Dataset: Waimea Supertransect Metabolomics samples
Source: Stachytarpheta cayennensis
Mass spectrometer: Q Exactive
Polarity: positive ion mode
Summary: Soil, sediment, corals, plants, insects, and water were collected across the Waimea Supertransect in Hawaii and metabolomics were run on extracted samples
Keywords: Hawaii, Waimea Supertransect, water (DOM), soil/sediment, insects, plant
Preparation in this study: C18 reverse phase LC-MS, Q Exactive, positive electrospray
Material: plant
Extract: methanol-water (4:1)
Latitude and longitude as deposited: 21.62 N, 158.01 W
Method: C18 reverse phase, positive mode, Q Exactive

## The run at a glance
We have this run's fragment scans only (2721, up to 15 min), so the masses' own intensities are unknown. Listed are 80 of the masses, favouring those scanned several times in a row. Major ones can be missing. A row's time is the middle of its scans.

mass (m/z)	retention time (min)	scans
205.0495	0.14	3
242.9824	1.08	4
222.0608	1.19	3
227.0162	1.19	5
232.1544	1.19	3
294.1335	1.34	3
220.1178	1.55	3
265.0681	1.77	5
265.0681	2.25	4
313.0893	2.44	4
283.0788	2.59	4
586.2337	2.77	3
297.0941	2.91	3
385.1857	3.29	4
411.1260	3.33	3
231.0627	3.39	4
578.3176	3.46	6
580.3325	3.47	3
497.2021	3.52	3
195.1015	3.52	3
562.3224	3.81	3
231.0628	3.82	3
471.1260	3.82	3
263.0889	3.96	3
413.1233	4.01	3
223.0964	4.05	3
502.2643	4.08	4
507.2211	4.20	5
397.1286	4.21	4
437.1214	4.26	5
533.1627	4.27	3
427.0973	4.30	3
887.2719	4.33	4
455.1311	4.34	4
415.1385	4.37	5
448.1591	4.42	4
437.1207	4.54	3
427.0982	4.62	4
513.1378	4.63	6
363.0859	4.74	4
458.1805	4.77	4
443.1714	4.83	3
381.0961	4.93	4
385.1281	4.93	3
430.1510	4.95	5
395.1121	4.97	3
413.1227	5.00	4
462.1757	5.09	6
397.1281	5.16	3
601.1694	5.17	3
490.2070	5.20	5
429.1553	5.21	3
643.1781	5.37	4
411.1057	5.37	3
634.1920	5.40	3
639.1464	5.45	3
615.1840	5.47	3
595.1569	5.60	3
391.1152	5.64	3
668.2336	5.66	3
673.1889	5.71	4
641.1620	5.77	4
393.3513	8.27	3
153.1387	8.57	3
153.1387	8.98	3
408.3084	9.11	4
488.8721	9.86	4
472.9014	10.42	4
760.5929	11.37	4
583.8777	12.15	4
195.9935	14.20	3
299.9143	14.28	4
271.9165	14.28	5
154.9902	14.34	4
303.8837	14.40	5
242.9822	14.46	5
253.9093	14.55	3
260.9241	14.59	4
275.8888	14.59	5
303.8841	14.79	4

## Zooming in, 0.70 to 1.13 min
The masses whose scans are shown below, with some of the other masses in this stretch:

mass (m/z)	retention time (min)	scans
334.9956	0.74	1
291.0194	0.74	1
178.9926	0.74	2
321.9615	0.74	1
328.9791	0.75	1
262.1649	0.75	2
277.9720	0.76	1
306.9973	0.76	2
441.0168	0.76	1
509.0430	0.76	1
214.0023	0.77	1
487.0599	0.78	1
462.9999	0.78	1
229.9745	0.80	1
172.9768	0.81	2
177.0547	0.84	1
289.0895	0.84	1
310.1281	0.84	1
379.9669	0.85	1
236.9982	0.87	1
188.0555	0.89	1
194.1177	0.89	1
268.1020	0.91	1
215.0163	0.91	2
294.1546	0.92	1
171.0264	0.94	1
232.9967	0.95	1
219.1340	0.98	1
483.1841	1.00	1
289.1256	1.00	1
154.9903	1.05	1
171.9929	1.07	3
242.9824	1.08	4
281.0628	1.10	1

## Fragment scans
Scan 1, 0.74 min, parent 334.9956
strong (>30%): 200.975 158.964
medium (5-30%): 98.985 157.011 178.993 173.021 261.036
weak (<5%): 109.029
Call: Reads as inorganic or metal-containing ion. Confidence 0.80.

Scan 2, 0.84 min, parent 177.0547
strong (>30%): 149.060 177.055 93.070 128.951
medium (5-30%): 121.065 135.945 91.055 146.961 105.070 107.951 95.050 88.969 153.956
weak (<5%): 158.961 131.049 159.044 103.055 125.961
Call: Ion formula probably C10H9O3+. Confidence 0.72.
Annotated peaks:
- 177.055 precursor
- 159.044 C10H7O2+ (loss of H2O)
- 149.060 C9H9O2+ (loss of CO)
- 131.049 C9H7O+ (loss of CH2O2)
- 121.065 C8H9O+ (loss of C2O2)
- 105.070 C8H9+ (loss of C2O3)
- 103.055 C8H7+ (loss of C2H2O3)
- 95.050 C6H7O+ (loss of C4H2O2)
- 93.070 C7H9+ (loss of C3O3)
- 91.055 C7H7+ (loss of C3H2O3)

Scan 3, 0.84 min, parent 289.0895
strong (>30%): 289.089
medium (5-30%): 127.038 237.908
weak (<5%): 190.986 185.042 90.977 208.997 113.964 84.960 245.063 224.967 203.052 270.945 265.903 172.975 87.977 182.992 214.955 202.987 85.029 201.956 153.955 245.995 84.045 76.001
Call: Composition C10H18NaO8+; not identified further. A better scan would help confirm this.

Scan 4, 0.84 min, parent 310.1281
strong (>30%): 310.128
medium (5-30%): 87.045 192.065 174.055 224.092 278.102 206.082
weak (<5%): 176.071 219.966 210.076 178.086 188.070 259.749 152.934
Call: Likely formula C15H19NO6 ([M+H]+, ion C15H20NO6+). Confidence 0.73.
Annotated peaks:
- 310.128 precursor
- 224.092 C11H14NO4+ (loss of C4H6O2)
- 210.076 C10H12NO4+ (loss of C5H8O2)
- 206.082 C11H12NO3+ (loss of C4H8O3)
- 192.065 C10H10NO3+ (loss of C5H10O3)
- 188.070 C11H10NO2+ (loss of C4H10O4)
- 176.071 C10H10NO2+ (loss of C5H10O4)
- 174.055 C10H8NO2+ (loss of C5H12O4)
- 87.045 C4H7O2+

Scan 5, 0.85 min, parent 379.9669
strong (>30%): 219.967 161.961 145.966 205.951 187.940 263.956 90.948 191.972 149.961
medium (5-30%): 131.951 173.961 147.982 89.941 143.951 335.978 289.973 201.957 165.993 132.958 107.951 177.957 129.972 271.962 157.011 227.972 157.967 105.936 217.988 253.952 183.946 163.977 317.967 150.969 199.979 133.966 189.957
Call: Reads as inorganic or metal-containing ion. Confidence 0.80.

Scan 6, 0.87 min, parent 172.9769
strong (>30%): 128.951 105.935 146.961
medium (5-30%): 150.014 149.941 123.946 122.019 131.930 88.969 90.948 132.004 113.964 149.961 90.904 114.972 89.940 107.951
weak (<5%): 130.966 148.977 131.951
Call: Reads as inorganic or metal-containing ion. Confidence 0.80.

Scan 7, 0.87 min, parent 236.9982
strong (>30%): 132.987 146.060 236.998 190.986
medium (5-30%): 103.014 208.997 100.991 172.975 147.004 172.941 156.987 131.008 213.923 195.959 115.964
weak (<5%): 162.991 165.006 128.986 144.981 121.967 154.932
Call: Reads as inorganic or metal-containing ion. A better scan would help confirm this. Confidence 0.78.

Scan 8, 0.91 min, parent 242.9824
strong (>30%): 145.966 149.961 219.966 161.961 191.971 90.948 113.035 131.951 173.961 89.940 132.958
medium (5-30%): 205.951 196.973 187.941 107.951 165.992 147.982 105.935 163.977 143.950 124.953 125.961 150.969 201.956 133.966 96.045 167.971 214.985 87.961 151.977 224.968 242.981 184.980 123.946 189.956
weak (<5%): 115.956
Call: Reads as inorganic or metal-containing ion. Confidence 0.80.

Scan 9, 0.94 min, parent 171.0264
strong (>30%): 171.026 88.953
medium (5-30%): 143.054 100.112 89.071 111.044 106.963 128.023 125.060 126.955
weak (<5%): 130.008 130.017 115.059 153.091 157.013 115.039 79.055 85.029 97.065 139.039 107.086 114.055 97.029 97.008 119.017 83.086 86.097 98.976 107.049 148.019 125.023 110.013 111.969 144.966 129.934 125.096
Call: By mass alone: 115.039 C5H7O3+, 85.029 C4H5O2+. No formula scored well. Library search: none.

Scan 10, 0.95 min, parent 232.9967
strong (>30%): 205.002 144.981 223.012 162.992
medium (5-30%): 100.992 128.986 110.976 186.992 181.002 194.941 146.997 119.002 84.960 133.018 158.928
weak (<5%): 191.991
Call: Reads as calcium adduct ion (CaC6H9O7+). Confidence 0.89.

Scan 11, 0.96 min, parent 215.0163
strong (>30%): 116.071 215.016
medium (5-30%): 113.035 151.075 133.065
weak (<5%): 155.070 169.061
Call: Ion formula probably C6H8NaO7+. Some main peaks are unassigned, so the spectrum may be mixed.

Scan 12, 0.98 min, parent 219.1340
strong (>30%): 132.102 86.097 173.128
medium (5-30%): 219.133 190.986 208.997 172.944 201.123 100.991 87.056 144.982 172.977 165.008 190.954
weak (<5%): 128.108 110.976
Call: [M+H]+ of C9H18N2O4; a weak lead is Serylleucine, CC(C)CC(NC(=O)C(N)CO)C(=O)O or something close to it. Confidence 0.54. Class: Carboxylic acids and derivatives. A better scan would help confirm this.
Annotated peaks:
- 219.133 precursor
- 173.128 C8H17N2O2+ (loss of CH2O2)
- 132.102 C6H14NO2+ (loss of C3H5NO2)
- 128.108 C7H14NO+ (loss of C2H5NO3)
- 87.056 C3H7N2O+ (loss of C6H12O3)
- 86.097 C5H12N+ (loss of C4H7NO4)
Chance of each structure for C9H18N2O4 [M+H]+:
- Serylleucine, CC(C)CC(NC(=O)C(N)CO)C(=O)O (40%)
- Ser-Ile, CCC(C)C(NC(=O)C(N)CO)C(=O)O (12%)
- CC(C)CC(NC(=O)C(O)CN)C(=O)O (6%)
- something else (42%)

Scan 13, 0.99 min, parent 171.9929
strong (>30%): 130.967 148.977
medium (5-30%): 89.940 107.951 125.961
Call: Reads as inorganic or metal-containing ion. Confidence 0.80.

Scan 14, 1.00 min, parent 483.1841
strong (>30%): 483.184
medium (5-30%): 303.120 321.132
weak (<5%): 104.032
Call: Ion formula probably C21H32NaO11+. A better scan would help confirm this. Confidence 0.76.
Annotated peaks:
- 483.184 precursor
- 321.132 C15H22NaO6+ (loss of C6H10O5)
- 303.120 C15H20NaO5+ (loss of C6H12O6)

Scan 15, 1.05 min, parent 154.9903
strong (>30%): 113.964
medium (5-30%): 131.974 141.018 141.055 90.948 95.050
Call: Reads as iron adduct ion (FeC4H7N2O+). Confidence 0.86.

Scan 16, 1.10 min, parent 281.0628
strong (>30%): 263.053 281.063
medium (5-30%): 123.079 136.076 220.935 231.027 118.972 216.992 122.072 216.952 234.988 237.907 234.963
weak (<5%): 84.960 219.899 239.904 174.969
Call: Likely formula C11H14O7 ([M+Na]+, ion C11H14NaO7+). A better scan would help confirm this. Confidence 0.83.
Annotated peaks:
- 281.063 precursor
- 263.053 C11H12NaO6+ (loss of H2O)

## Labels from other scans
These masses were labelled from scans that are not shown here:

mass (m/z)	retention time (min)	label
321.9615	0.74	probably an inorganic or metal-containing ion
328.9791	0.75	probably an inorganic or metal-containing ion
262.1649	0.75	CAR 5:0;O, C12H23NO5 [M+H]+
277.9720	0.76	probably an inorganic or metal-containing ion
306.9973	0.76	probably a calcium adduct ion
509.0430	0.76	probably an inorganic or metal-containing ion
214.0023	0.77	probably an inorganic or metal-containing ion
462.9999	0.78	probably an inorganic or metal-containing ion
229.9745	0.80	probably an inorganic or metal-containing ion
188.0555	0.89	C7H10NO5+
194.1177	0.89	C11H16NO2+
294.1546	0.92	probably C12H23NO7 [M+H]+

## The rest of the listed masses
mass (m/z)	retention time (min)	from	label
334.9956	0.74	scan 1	probably an inorganic or metal-containing ion
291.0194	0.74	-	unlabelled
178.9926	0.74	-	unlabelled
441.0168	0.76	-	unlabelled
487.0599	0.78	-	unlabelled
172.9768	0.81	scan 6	probably an inorganic or metal-containing ion
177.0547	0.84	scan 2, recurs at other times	tentatively C10H9O3+ (perhaps background, or a peak's tail)
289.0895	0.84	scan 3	probably C10H18NaO8+
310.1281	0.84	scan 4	probably C15H19NO6 [M+H]+
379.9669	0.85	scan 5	probably an inorganic or metal-containing ion
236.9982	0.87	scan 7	probably an inorganic or metal-containing ion
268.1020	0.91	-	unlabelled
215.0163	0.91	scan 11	tentatively C6H8NaO7+ (the spectrum may be mixed)
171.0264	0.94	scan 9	unlabelled
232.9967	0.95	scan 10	probably a calcium adduct ion
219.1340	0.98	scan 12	tentatively Serylleucine or an isomer, C9H18N2O4 [M+H]+
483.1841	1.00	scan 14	tentatively C21H32NaO11+
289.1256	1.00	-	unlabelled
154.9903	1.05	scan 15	probably an iron adduct ion
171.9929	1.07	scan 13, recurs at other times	probably an inorganic or metal-containing ion (perhaps background, or a peak's tail)
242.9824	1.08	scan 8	probably an inorganic or metal-containing ion
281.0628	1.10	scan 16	probably C11H14O7 [M+Na]+